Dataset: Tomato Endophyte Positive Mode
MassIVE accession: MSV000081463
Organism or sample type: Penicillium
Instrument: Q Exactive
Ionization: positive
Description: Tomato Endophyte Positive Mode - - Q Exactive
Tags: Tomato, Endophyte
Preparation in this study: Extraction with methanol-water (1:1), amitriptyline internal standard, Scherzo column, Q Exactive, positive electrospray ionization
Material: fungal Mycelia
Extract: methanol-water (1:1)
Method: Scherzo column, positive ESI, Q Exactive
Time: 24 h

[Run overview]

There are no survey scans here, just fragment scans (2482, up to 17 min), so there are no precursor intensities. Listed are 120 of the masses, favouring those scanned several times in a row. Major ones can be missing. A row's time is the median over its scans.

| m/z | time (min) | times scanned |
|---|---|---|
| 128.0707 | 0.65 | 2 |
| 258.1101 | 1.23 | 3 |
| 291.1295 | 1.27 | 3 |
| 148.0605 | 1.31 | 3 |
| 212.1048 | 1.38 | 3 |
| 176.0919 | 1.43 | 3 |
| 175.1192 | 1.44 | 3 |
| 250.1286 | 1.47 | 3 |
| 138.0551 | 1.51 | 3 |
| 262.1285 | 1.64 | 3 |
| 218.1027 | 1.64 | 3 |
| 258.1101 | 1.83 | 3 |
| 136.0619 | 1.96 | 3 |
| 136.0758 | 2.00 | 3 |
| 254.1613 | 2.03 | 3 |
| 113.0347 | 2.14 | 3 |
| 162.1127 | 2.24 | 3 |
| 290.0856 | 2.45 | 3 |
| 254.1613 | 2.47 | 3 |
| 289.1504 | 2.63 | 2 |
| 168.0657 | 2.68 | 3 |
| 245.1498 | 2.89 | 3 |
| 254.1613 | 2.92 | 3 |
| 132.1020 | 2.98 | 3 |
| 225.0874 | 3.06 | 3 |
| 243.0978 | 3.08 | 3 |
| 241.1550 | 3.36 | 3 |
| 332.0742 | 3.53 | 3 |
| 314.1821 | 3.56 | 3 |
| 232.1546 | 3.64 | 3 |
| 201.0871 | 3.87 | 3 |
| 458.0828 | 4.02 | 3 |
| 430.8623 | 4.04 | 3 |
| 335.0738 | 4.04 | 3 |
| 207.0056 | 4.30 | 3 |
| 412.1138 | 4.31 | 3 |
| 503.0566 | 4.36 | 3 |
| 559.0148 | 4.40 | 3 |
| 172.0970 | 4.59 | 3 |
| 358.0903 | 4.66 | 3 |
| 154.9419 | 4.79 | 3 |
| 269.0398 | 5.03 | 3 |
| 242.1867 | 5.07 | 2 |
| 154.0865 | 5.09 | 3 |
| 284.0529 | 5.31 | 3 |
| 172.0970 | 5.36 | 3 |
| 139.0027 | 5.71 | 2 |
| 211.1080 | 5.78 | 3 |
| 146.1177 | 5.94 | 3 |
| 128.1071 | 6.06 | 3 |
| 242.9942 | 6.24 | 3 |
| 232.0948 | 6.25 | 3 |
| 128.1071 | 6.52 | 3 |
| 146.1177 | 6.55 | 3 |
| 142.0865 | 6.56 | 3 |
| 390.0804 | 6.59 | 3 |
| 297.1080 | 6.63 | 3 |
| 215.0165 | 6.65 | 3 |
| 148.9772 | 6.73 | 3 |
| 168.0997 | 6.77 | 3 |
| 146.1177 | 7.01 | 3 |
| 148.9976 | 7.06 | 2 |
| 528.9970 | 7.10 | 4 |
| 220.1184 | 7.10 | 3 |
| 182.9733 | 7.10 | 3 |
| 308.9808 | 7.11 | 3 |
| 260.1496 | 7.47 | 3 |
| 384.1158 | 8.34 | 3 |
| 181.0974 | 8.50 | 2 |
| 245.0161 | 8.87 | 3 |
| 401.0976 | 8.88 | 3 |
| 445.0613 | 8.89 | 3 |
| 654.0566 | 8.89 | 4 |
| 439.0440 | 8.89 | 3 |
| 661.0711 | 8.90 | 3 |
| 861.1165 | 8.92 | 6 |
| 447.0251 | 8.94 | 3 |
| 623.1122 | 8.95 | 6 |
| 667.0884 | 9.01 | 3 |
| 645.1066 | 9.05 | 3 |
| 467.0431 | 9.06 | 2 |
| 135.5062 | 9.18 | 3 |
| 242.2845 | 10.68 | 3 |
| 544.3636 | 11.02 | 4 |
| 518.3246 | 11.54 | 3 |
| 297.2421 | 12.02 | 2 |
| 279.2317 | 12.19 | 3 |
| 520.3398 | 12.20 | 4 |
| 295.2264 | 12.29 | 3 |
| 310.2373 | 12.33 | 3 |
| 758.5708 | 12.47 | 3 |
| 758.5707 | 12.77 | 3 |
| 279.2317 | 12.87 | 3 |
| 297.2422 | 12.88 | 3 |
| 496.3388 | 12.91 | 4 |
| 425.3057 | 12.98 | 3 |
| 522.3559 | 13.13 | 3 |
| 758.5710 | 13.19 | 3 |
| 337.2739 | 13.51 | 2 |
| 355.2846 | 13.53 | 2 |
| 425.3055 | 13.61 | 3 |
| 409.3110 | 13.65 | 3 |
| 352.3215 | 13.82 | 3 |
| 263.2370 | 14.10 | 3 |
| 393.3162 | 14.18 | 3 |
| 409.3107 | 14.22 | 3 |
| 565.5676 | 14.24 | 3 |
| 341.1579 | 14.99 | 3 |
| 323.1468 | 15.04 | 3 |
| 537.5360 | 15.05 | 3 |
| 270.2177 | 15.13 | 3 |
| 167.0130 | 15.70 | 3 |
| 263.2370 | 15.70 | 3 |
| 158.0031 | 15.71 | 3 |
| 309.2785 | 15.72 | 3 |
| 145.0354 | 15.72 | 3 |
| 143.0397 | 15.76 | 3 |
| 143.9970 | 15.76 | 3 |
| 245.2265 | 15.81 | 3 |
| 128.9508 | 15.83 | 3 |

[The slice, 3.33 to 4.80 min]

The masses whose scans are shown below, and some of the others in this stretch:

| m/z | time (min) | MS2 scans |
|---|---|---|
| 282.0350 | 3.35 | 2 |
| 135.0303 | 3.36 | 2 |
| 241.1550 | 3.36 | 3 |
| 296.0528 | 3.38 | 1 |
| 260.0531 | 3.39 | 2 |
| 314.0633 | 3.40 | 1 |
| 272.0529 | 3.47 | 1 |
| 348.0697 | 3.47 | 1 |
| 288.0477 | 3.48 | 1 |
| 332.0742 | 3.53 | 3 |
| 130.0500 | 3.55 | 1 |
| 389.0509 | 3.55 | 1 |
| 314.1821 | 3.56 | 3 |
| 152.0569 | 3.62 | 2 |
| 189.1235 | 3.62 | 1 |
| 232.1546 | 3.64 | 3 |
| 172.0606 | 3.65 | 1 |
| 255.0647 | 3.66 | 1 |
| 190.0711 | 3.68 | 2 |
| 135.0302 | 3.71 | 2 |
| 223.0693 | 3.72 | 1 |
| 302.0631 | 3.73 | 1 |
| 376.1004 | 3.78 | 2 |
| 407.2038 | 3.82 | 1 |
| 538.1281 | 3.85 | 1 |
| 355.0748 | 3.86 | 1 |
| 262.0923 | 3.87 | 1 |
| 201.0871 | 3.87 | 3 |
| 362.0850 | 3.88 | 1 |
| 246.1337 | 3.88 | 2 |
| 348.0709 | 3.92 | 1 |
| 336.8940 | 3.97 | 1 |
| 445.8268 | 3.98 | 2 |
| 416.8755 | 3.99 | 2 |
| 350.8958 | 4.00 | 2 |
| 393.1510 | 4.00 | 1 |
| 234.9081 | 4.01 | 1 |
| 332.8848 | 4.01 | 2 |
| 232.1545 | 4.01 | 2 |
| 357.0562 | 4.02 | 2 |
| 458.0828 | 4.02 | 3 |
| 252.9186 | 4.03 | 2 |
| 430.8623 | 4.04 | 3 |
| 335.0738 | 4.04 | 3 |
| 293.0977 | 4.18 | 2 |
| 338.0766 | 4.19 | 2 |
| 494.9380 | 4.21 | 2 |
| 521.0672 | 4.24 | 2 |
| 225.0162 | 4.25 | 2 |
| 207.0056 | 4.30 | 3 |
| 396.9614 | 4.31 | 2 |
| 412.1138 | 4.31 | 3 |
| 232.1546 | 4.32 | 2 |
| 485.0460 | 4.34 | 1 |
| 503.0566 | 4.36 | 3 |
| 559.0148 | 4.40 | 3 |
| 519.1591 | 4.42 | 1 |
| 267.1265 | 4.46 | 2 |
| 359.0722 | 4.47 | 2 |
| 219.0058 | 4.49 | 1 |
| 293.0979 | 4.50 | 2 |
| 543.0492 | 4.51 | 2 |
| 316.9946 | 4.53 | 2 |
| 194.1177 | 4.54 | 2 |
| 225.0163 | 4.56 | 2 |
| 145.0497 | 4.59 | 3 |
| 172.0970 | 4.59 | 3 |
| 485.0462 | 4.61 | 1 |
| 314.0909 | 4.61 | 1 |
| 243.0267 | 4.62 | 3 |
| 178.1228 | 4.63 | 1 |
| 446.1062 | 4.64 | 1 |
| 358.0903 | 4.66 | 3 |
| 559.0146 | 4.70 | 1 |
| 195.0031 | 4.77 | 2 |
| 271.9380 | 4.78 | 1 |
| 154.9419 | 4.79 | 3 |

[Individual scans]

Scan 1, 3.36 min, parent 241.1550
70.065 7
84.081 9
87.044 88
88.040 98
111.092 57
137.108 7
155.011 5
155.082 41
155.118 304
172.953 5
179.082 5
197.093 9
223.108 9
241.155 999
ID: Tentative composition C12H21N2O3+.
Peak formulas, by exact mass: m/z 87.044 C4H7O2+ loss of C8H14N2O | m/z 88.040 C3H6NO2+ loss of C9H15NO | m/z 111.092 C6H11N2+ loss of C6H10O3 | m/z 155.082 C7H11N2O2+ loss of C5H10O | m/z 155.118 C8H15N2O+ loss of C4H6O2 | m/z 241.155 C12H21N2O3+ (precursor)

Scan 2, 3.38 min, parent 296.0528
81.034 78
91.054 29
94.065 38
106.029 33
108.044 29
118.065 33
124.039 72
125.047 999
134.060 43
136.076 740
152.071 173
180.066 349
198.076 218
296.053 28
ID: Tentative composition C14H11NNaO5+. Another ion of the same compound would help confirm this.

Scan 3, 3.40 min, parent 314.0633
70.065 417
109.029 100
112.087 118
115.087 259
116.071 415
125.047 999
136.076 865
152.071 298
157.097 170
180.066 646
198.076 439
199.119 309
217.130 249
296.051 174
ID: Tentative composition C9H17NO9P+. Another ion of the same compound would help confirm this.
Peak formulas, by exact mass: m/z 70.065 C4H8N+ | m/z 109.029 C6H5O2+ | m/z 116.071 C5H10NO2+ loss of C4H7O7P | m/z 125.047 C6H7NO2+• | m/z 136.076 C8H10NO+ | m/z 152.071 C8H10NO2+

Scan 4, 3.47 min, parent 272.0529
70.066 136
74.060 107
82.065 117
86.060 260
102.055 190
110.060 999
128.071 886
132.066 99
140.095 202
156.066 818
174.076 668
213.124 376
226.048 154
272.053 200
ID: Ion C7H15NO8P+, likely [M+H]+ of C7H14NO8P; structure open. Class: Carboxylic acids and derivatives.
Peak formulas, by exact mass: m/z 70.066 C4H8N+ | m/z 74.060 C3H8NO+ loss of C4H7O7P | m/z 82.065 C5H8N+ loss of C2H7O8P | m/z 86.060 C4H8NO+ loss of C3H7O7P | m/z 102.055 C4H8NO2+ loss of C3H7O6P | m/z 110.060 C6H8NO+ | m/z 128.071 C6H10NO2+ loss of CH5O6P | m/z 132.066 C5H10NO3+ loss of C2H5O5P | m/z 174.076 C7H12NO4+ loss of H3PO4 | m/z 226.048 C6H13NO6P+ loss of CH2O2 | m/z 272.053 C7H15NO8P+ (precursor)

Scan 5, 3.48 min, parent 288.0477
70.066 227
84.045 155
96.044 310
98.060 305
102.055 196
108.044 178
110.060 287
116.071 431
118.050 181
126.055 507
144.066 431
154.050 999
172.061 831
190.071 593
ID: Ion C7H15NO9P+, likely [M+H]+ of C7H14NO9P; structure open.
Peak formulas, by exact mass: m/z 70.066 C4H8N+ | m/z 84.045 C4H6NO+ | m/z 96.044 C5H6NO+ | m/z 98.060 C5H8NO+ loss of C2H7O8P | m/z 102.055 C4H8NO2+ loss of C3H7O7P | m/z 108.044 C6H6NO+ | m/z 110.060 C6H8NO+ | m/z 116.071 C5H10NO2+ loss of C2H5O7P | m/z 118.050 C4H8NO3+ loss of C3H7O6P | m/z 126.055 C6H8NO2+ | m/z 144.066 C6H10NO3+ loss of CH5O6P | m/z 154.050 C7H8NO3+ | m/z 190.071 C7H12NO5+ loss of H3PO4

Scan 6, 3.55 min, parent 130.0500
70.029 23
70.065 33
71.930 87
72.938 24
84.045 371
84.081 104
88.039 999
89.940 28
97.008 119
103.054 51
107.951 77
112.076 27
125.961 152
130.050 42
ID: The ion is C5H8NO3+. Class: Carboxylic acids and derivatives. Possibly formed in the source.
Peak formulas, by exact mass: m/z 84.045 C4H6NO+ loss of CH2O2 | m/z 88.039 C3H6NO2+ loss of C2H2O | m/z 130.050 C5H8NO3+ (precursor)

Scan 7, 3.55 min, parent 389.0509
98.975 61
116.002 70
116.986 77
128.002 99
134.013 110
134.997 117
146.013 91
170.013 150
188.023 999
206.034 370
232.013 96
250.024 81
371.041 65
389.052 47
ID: Ranked ion formulas (unconfirmed): C16H13ClF3N2O4+, score 0.15.

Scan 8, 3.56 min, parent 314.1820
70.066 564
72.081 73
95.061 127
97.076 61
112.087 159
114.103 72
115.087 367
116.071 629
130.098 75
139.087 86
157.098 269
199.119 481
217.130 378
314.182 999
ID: Ion C13H24N5O4+, likely [M+H]+ of C13H23N5O4; structure open.
Peak formulas, by exact mass: m/z 70.066 C4H8N+ | m/z 72.081 C4H10N+ | m/z 95.061 C5H7N2+ | m/z 97.076 C5H9N2+ | m/z 112.087 C5H10N3+ | m/z 114.103 C5H12N3+ | m/z 115.087 C5H11N2O+ loss of C8H13N3O3 | m/z 116.071 C5H10NO2+ loss of C8H14N4O2 | m/z 130.098 C5H12N3O+ loss of C8H12N2O3 | m/z 139.087 C7H11N2O+ loss of C6H13N3O3 | m/z 157.098 C7H13N2O2+ loss of C6H11N3O2 | m/z 199.119 C8H15N4O2+ loss of C5H9NO2 | m/z 217.130 C8H17N4O3+ loss of C5H7NO | m/z 314.182 C13H24N5O4+ (precursor)
Structure candidates for C13H23N5O4 [M+H]+, most likely first: CC(=O)NC(CCCNC(=N)N)C(=O)N1CCCC1C(=O)O (in silico): 0.21 | not listed: 0.79

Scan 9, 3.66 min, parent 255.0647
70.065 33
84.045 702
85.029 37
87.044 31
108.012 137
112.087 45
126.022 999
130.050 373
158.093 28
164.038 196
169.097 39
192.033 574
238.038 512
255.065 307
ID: [M+H]+ of C7H14N2O6S, probably Glutaurine, NC(CCC(=O)NCCS(=O)(=O)O)C(=O)O.
Peak formulas, by exact mass: m/z 84.045 C4H6NO+ loss of C3H9NO5S | m/z 108.012 C2H6NO2S+ loss of C5H9NO4 | m/z 126.022 C2H8NO3S+ loss of C5H7NO3 | m/z 130.050 C5H8NO3+ loss of C2H7NO3S | m/z 164.038 C5H10NO3S+ loss of C2H5NO3 | m/z 192.033 C6H10NO4S+ loss of CH5NO2 | m/z 238.038 C7H12NO6S+ loss of NH3 | m/z 255.065 C7H15N2O6S+ (precursor)
Structure candidates for C7H14N2O6S [M+H]+, most likely first: Glutaurine, NC(CCC(=O)NCCS(=O)(=O)O)C(=O)O: 0.81 | not listed: 0.19

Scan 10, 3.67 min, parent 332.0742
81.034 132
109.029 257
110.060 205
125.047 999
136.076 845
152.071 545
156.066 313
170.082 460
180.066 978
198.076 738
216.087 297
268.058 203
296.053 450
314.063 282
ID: Ion C9H19NO10P+, likely [M+H]+ of C9H18NO10P; structure open.
Peak formulas, by exact mass: m/z 81.034 C5H5O+ | m/z 109.029 C6H5O2+ | m/z 110.060 C6H8NO+ | m/z 125.047 C6H7NO2+• | m/z 136.076 C8H10NO+ | m/z 152.071 C8H10NO2+ | m/z 156.066 C7H10NO3+ | m/z 170.082 C8H12NO3+ | m/z 180.066 C9H10NO3+ | m/z 268.058 C8H15NO7P+ loss of CH2O2 + H2O | m/z 296.053 C9H15NO8P+ loss of 2 H2O | m/z 314.063 C9H17NO9P+ loss of H2O

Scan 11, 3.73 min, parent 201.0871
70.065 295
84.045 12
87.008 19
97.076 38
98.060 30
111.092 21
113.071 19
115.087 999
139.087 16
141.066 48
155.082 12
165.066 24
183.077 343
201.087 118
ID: [M+H]+ of C8H12N2O4; best candidate, uncertain: 3-oxo-3-[(2-oxopiperidin-3-yl)amino]propanoic acid, O=C(O)CC(=O)NC1CCCNC1=O. Class: Carboxylic acids and derivatives.
Peak formulas, by exact mass: m/z 70.065 C4H8N+ loss of C4H5NO4 | m/z 115.087 C5H11N2O+ loss of C3H2O3 | m/z 141.066 C6H9N2O2+ loss of C2H4O2 | m/z 183.077 C8H11N2O3+ loss of H2O | m/z 201.087 C8H13N2O4+ (precursor)
Structure candidates for C8H12N2O4 [M+H]+, most likely first: 3-oxo-3-[(2-oxopiperidin-3-yl)amino]propanoic acid, O=C(O)CC(=O)NC1CCCNC1=O: 0.54 | not listed: 0.46

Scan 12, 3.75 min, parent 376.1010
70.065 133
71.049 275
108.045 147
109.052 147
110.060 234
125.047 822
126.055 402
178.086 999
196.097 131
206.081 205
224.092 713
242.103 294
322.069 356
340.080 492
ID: Ranked ion formulas (unconfirmed): C16H19NNaO8+, score 0.37. Neutral losses: 2 H2O to 340.080, 3 H2O to 322.069. By mass alone: 126.055 C6H8NO2+, 110.060 C6H8NO+, 108.045 C6H6NO+, 71.049 C4H7O+, 70.065 C4H8N+.

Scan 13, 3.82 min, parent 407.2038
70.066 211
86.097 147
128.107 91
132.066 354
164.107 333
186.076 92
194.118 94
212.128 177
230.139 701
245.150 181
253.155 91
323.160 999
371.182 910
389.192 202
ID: Ion C17H31N2O9+, likely [M+H]+ of C17H30N2O9; structure open.
Peak formulas, by exact mass: m/z 70.066 C4H8N+ | m/z 86.097 C5H12N+ | m/z 128.107 C7H14NO+ | m/z 132.066 C5H10NO3+ | m/z 164.107 C10H14NO+ | m/z 186.076 C8H12NO4+ | m/z 194.118 C11H16NO2+ | m/z 212.128 C11H18NO3+ loss of C6H13NO6 | m/z 230.139 C11H20NO4+ loss of C6H11NO5 | m/z 245.150 C11H21N2O4+ loss of C6H10O5 | m/z 253.155 C13H21N2O3+ loss of C4H10O6 | m/z 323.160 C16H23N2O5+ | m/z 371.182 C17H27N2O7+ loss of 2 H2O | m/z 389.192 C17H29N2O8+ loss of H2O

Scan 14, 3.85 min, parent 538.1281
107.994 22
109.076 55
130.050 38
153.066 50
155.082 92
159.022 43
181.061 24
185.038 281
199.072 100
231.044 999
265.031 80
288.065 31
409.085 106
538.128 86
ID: Ion C18H28N5O10S2+, likely [M+H]+ of C18H27N5O10S2; structure open.
Peak formulas, by exact mass: m/z 109.076 C6H9N2+ | m/z 153.066 C7H9N2O2+ | m/z 155.082 C7H11N2O2+ | m/z 199.072 C8H11N2O4+ | m/z 409.085 C13H21N4O7S2+ loss of C5H7NO3 | m/z 538.128 C18H28N5O10S2+ (precursor)

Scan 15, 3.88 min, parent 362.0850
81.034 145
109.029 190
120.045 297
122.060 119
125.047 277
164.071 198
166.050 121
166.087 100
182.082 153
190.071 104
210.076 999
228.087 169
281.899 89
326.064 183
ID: Ranked ion formulas (unconfirmed): C15H17NNaO8+, score 0.66. If right, neutral C15H17NO8, [M+Na]+. Assuming C15H17NNaO8+: assigned product ions: 228.087 C10H14NO5+, 210.076 C10H12NO4+, 190.071 C7H12NO5+, 182.082 C9H12NO3+, 166.087 C9H12NO2+, 166.050 C8H8NO3+, 164.071 C9H10NO2+, 122.060 C7H8NO+, 120.045 C7H6NO+, 109.029 C6H5O2+, 81.034 C5H5O+. Neutral losses: 2 H2O to 326.064.

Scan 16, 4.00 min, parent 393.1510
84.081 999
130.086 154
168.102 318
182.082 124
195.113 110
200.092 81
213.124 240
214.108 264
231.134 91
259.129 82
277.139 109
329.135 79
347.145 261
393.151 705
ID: Ion C15H25N2O10+, likely [M+H]+ of C15H24N2O10; structure open. Class: Carboxylic acids and derivatives.
Peak formulas, by exact mass: m/z 84.081 C5H10N+ | m/z 130.086 C6H12NO2+ | m/z 168.102 C9H14NO2+ | m/z 182.082 C9H12NO3+ | m/z 195.113 C10H15N2O2+ loss of C5H10O8 | m/z 200.092 C9H14NO4+ loss of C6H11NO6 | m/z 213.124 C10H17N2O3+ loss of C5H8O7 | m/z 214.108 C10H16NO4+ loss of C5H9NO6 | m/z 231.134 C10H19N2O4+ loss of C5H6O6 | m/z 259.129 C11H19N2O5+ loss of C4H6O5 | m/z 277.139 C11H21N2O6+ loss of C4H4O4 | m/z 329.135 C14H21N2O7+ loss of CH2O2 + H2O | m/z 347.145 C14H23N2O8+ loss of CH2O2 | m/z 393.151 C15H25N2O10+ (precursor)
Structure candidates for C15H24N2O10 [M+H]+, most likely first: O=C(O)CCC(NCCCCC(NC(CC(=O)O)C(=O)O)C(=O)O)C(=O)O (in silico): 0.09 | O=C(O)CCC(NC(CCCCNC(CC(=O)O)C(=O)O)C(=O)O)C(=O)O (in silico): 0.06 | not listed: 0.85

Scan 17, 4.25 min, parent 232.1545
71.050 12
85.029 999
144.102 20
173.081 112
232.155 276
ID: The ion is C11H22NO4+.
Peak formulas, by exact mass: m/z 85.029 C4H5O2+ loss of C7H17NO2 | m/z 173.081 C8H13O4+ loss of C3H9N | m/z 232.155 C11H22NO4+ (precursor)

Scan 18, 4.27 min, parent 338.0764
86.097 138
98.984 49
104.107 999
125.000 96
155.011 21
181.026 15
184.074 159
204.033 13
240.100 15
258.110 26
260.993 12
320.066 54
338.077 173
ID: Ranked ion formulas (unconfirmed): C13H18NNaO6P+, score 0.83. If right, neutral C13H18NO6P, [M+Na]+. Assuming C13H18NNaO6P+: peaks explained: 320.066 C13H16NNaO5P+, 104.107 C5H14NO+, 86.097 C5H12N+.

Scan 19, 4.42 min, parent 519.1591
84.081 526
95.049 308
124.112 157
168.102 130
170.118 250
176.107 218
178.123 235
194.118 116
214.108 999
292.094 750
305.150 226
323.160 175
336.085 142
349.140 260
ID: Ranked ion formulas (unconfirmed): C17H32N2O14P+, score 0.54; C22H28N2NaO11+, score 0.33. If right, neutral C17H31N2O14P, [M+H]+. Assuming C17H32N2O14P+: peaks explained: 349.140 C15H26O7P+, 336.085 C12H19NO8P+, 323.160 C16H23N2O5+, 305.150 C16H21N2O4+, 292.094 C11H19NO6P+, 214.108 C10H16NO4+, 194.118 C11H16NO2+, 178.123 C11H16NO+, 176.107 C11H14NO+, 170.118 C9H16NO2+, 168.102 C9H14NO2+, 124.112 C8H14N+, 95.049 C6H7O+, 84.081 C5H10N+.

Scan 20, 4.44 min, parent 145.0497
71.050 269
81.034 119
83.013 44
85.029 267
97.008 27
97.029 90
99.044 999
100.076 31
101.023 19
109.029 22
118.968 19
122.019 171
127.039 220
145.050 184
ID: The ion is C6H9O4+.
Peak formulas, by exact mass: m/z 71.050 C4H7O+ loss of C2H2O3 | m/z 81.034 C5H5O+ loss of CH2O2 + H2O | m/z 83.013 C4H3O2+ loss of C2H6O2 | m/z 85.029 C4H5O2+ loss of C2H4O2 | m/z 97.029 C5H5O2+ loss of CH4O2 | m/z 99.044 C5H7O2+ loss of CH2O2 | m/z 127.039 C6H7O3+ loss of H2O | m/z 145.050 C6H9O4+ (precursor)

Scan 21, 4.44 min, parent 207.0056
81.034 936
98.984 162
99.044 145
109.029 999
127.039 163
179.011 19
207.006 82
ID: The ion is C6H8O6P+.
Peak formulas, by exact mass: m/z 81.034 C5H5O+ loss of CH3O5P | m/z 98.984 H4O4P+ loss of C6H4O2 | m/z 99.044 C5H7O2+ loss of CHO4P | m/z 109.029 C6H5O2+ loss of H3PO4 | m/z 127.039 C6H7O3+ loss of HPO3 | m/z 207.006 C6H8O6P+ (precursor)

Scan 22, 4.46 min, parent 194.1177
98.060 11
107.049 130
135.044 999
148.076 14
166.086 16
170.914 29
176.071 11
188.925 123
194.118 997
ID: The ion is C11H16NO2+.
Peak formulas, by exact mass: m/z 107.049 C7H7O+ loss of C4H9NO | m/z 135.044 C8H7O2+ loss of C3H9N | m/z 194.118 C11H16NO2+ (precursor)

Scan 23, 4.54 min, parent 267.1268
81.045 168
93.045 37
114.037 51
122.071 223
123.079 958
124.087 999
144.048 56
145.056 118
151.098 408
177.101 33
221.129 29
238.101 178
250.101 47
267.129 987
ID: Tentative composition C12H19N4OS+.
Peak formulas, by exact mass: m/z 81.045 C4H5N2+ loss of C8H14N2OS | m/z 114.037 C5H8NS+ loss of C7H11N3O | m/z 122.071 C6H8N3+ loss of C6H11NOS | m/z 123.079 C6H9N3+• | m/z 124.087 C6H10N3+ loss of C6H9NOS | m/z 144.048 C6H10NOS+ loss of C6H9N3 | m/z 151.098 C7H11N4+ loss of C5H8OS | m/z 238.101 C11H16N3OS+ loss of CH3N | m/z 250.101 C12H16N3OS+ loss of NH3 | m/z 267.129 C12H19N4OS+ (precursor)

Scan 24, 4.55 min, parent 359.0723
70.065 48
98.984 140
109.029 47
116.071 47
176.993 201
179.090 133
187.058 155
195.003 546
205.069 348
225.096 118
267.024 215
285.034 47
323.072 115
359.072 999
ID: Ion C9H21NaO11P+, likely [M+Na]+ of C9H21O11P; structure open.
Peak formulas, by exact mass: m/z 109.029 C6H5O2+ | m/z 176.993 C3H7NaO5P+ loss of C6H14O6 | m/z 187.058 C6H12NaO5+ loss of C3H9O6P | m/z 195.003 C3H9NaO6P+ loss of C6H12O5 | m/z 205.069 C6H14NaO6+ loss of C3H7O5P | m/z 267.024 C6H13NaO8P+ loss of C3H8O3 | m/z 285.034 C6H15NaO9P+ loss of C3H6O2 | m/z 359.072 C9H21NaO11P+ (precursor)
Structure candidates for C9H21O11P [M+Na]+, most likely first: O=P(O)(OCC(O)CO)OCC(O)C(O)C(O)C(O)CO (in silico): 0.19 | not listed: 0.81

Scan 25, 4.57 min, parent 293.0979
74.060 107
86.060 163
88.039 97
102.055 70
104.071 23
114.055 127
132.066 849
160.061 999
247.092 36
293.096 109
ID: [M+H]+, C10H16N2O8, O=C(O)CN(CCN(CC(=O)O)CC(=O)O)CC(=O)O, EDTA [level 2].
Peak formulas, by exact mass: m/z 74.060 C3H8NO+ | m/z 86.060 C4H8NO+ | m/z 88.039 C3H6NO2+ | m/z 102.055 C4H8NO2+ loss of C6H9NO6 | m/z 104.071 C4H10NO2+ loss of C6H7NO6 | m/z 114.055 C5H8NO2+ loss of C5H9NO6 | m/z 132.066 C5H10NO3+ loss of C5H7NO5 | m/z 160.061 C6H10NO4+ loss of C4H7NO4 | m/z 247.092 C9H15N2O6+ loss of CH2O2 | m/z 293.096 C10H17N2O8+ (precursor)

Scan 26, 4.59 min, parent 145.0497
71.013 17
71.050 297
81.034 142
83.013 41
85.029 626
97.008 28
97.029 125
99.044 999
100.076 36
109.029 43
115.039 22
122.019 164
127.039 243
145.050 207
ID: The ion is C6H9O4+.
Peak formulas, by exact mass: m/z 71.050 C4H7O+ loss of C2H2O3 | m/z 81.034 C5H5O+ loss of CH2O2 + H2O | m/z 83.013 C4H3O2+ loss of C2H6O2 | m/z 85.029 C4H5O2+ loss of C2H4O2 | m/z 97.029 C5H5O2+ loss of CH4O2 | m/z 99.044 C5H7O2+ loss of CH2O2 | m/z 109.029 C6H5O2+ loss of 2 H2O | m/z 127.039 C6H7O3+ loss of H2O | m/z 145.050 C6H9O4+ (precursor)

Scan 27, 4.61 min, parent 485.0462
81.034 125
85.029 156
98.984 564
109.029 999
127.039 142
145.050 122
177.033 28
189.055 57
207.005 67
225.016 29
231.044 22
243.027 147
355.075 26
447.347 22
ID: The ion is C12H23O16P2+.
Peak formulas, by exact mass: m/z 81.034 C5H5O+ | m/z 85.029 C4H5O2+ | m/z 98.984 H4O4P+ | m/z 109.029 C6H5O2+ | m/z 127.039 C6H7O3+ | m/z 145.050 C6H9O4+ | m/z 189.055 C11H9O3+ | m/z 207.005 C6H8O6P+ | m/z 243.027 C6H12O8P+
Structure candidates for C12H24O17P2 [M+H-H2O]+, most likely first: O=P(O)(O)OCC1OC(OC2C(COP(=O)(O)O)OC(O)C(O)C2O)C(O)C(O)C1O: 0.14 | O=P(O)(O)OCC1OC(OP(=O)(O)OCC2OC(O)C(O)C(O)C2O)C(O)C(O)C1O: 0.10 | not listed: 0.76

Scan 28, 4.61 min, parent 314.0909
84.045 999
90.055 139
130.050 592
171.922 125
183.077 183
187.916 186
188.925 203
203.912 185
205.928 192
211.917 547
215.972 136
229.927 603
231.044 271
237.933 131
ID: By mass alone: 130.050 C5H8NO3+, 90.055 C3H8NO2+, 84.045 C4H6NO+.

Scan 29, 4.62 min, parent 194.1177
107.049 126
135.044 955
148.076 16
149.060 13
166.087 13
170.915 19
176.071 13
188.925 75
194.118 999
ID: The ion is C11H16NO2+.
Peak formulas, by exact mass: m/z 107.049 C7H7O+ loss of C4H9NO | m/z 135.044 C8H7O2+ loss of C3H9N | m/z 194.118 C11H16NO2+ (precursor)

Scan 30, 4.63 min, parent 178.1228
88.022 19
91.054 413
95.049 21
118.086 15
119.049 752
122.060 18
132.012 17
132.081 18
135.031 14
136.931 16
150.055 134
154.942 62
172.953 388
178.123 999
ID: The ion is C11H16NO+.
Peak formulas, by exact mass: m/z 91.054 C7H7+ loss of C4H9NO | m/z 119.049 C8H7O+ loss of C3H9N | m/z 178.123 C11H16NO+ (precursor)

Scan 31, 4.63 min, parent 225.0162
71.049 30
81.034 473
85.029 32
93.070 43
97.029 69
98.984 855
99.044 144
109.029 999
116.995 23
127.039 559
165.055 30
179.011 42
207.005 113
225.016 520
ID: The ion is C8H10KO5+. Another ion of the same compound would help confirm this.
Peak formulas, by exact mass: m/z 81.034 C5H5O+ loss of C3H5KO4 | m/z 97.029 C5H5O2+ loss of C3H5KO3 | m/z 98.984 C2H4KO2+ loss of C6H6O3 | m/z 99.044 C5H7O2+ loss of C3H3KO3 | m/z 109.029 C6H5O2+ loss of C2H5KO3 | m/z 127.039 C6H7O3+ loss of C2H3KO2 | m/z 179.011 C7H8KO3+ loss of CH2O2 | m/z 207.005 C8H8KO4+ loss of H2O | m/z 225.016 C8H10KO5+ (precursor)

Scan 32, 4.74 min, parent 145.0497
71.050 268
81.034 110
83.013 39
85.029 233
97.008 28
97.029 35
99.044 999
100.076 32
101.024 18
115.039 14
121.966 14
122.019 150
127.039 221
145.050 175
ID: The ion is C6H9O4+.
Peak formulas, by exact mass: m/z 71.050 C4H7O+ loss of C2H2O3 | m/z 81.034 C5H5O+ loss of CH2O2 + H2O | m/z 85.029 C4H5O2+ loss of C2H4O2 | m/z 99.044 C5H7O2+ loss of CH2O2 | m/z 127.039 C6H7O3+ loss of H2O | m/z 145.050 C6H9O4+ (precursor)

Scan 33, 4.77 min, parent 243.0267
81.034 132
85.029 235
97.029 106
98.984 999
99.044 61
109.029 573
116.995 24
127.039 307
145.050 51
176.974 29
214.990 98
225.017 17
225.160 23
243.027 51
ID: The ion is C6H12O8P+.
Peak formulas, by exact mass: m/z 81.034 C5H5O+ | m/z 85.029 C4H5O2+ loss of C2H7O6P | m/z 97.029 C5H5O2+ | m/z 98.984 H4O4P+ loss of C6H8O4 | m/z 99.044 C5H7O2+ loss of CH5O6P | m/z 109.029 C6H5O2+ | m/z 127.039 C6H7O3+ | m/z 145.050 C6H9O4+ loss of H3PO4 | m/z 243.027 C6H12O8P+ (precursor)

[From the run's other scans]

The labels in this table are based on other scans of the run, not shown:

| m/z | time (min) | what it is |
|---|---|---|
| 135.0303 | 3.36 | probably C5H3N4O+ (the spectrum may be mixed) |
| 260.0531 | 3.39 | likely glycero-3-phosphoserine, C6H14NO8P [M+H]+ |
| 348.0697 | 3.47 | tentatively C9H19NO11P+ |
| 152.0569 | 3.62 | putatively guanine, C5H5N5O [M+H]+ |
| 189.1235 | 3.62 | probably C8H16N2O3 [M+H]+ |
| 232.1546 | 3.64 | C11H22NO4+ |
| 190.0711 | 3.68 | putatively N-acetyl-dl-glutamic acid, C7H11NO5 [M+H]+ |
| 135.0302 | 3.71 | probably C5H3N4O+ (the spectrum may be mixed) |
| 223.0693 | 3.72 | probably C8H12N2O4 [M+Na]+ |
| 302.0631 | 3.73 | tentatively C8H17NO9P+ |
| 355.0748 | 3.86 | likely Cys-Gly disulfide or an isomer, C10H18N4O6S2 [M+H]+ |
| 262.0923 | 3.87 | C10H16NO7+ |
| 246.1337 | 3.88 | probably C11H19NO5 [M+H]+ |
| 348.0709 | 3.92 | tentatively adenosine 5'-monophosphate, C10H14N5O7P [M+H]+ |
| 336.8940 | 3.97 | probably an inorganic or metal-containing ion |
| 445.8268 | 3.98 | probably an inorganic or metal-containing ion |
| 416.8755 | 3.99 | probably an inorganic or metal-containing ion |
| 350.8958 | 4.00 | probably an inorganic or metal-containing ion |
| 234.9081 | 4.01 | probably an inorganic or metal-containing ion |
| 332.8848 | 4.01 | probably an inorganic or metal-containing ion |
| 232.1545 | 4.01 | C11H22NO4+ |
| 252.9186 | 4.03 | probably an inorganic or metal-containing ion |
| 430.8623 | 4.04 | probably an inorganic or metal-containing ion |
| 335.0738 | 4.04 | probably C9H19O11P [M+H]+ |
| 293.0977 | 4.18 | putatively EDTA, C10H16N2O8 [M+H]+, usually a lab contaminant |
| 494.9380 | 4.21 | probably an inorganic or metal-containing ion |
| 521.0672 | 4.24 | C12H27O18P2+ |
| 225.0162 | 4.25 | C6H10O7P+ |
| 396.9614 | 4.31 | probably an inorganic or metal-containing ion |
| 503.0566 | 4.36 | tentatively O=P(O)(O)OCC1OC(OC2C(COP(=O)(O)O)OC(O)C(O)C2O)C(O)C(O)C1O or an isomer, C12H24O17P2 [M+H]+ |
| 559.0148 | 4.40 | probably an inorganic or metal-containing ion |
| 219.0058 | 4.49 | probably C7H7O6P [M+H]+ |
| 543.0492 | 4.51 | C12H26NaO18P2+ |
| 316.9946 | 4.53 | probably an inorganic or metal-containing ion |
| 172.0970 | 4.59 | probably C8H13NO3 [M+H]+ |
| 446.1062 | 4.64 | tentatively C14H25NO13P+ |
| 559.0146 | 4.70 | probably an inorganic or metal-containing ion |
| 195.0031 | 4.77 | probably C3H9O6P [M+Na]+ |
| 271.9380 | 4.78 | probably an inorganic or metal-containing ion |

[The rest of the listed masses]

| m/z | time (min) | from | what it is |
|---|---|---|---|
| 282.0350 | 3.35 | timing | probably [M+Na]+ of the molecule that gives 260.0531 (likely glycero-3-phosphoserine) |
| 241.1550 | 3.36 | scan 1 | tentatively C12H21N2O3+ |
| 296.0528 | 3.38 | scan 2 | tentatively C14H11NNaO5+ |
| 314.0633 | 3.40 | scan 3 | tentatively C9H17NO9P+ |
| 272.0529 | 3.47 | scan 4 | probably C7H14NO8P [M+H]+ |
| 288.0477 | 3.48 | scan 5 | probably C7H14NO9P [M+H]+ |
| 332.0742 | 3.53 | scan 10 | probably C9H18NO10P [M+H]+ |
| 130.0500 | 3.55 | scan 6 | C5H8NO3+ |
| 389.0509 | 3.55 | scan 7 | unknown |
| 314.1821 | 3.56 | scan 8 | probably C13H23N5O4 [M+H]+ |
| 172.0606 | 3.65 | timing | probably [M+H-H2O]+ of the molecule that gives 190.0711 (putatively N-acetyl-dl-glutamic acid) |
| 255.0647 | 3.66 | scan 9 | likely Glutaurine, C7H14N2O6S [M+H]+ |
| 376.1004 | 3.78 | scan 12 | unknown |
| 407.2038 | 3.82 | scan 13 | probably C17H30N2O9 [M+H]+ |
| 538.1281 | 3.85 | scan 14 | probably C18H27N5O10S2 [M+H]+ |
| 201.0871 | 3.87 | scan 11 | tentatively 3-oxo-3-[(2-oxopiperidin-3-yl)amino]propanoic acid, C8H12N2O4 [M+H]+ |
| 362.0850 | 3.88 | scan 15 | unknown |
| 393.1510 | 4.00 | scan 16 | probably C15H24N2O10 [M+H]+ |
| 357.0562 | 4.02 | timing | probably [M+Na]+ of the molecule that gives 335.0738 (C9H19O11P) |
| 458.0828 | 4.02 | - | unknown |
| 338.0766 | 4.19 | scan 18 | unknown |
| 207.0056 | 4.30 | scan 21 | C6H8O6P+ |
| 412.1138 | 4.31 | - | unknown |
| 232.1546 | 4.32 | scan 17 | C11H22NO4+ |
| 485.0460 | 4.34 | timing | probably [M+H-H2O]+ of the molecule that gives 503.0566 (C12H24O17P2) |
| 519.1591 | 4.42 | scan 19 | unknown |
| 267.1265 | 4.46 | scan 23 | tentatively C12H19N4OS+ |
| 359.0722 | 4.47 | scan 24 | probably C9H21O11P [M+Na]+ |
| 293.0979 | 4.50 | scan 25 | putatively EDTA, C10H16N2O8 [M+H]+, usually a lab contaminant |
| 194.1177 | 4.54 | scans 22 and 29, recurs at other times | C11H16NO2+ (perhaps background, or a peak's tail) |
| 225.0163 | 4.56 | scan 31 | probably C8H10KO5+ |
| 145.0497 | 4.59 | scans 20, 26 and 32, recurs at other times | C6H9O4+ (perhaps background, or a peak's tail) |
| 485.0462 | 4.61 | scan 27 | C12H23O16P2+ |
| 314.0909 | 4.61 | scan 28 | unknown |
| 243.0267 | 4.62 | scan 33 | C6H12O8P+ |
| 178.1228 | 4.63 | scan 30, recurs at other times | C11H16NO+ (perhaps background, or a peak's tail) |
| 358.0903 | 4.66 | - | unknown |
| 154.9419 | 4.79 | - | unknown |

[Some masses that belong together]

- At 3.39 min, 2 masses probably come from one molecule, likely glycero-3-phosphoserine (C6H14NO8P): 260.0531 [M+H]+ and 282.0350 [M+Na]+.
- At 3.68 min, 2 masses probably come from one molecule, putatively N-acetyl-dl-glutamic acid (C7H11NO5): 190.0711 [M+H]+ and 172.0606 [M+H-H2O]+.
- At 4.04 min, 2 masses probably come from one molecule, C9H19O11P: 335.0738 [M+H]+ and 357.0562 [M+Na]+.
- At 4.36 min, 2 masses probably come from one molecule, tentatively O=P(O)(O)OCC1OC(OC2C(COP(=O)(O)O)OC(O)C(O)C2O)C(O)C(O)C1O or an isomer (C12H24O17P2): 503.0566 [M+H]+ and 485.0460 [M+H-H2O]+.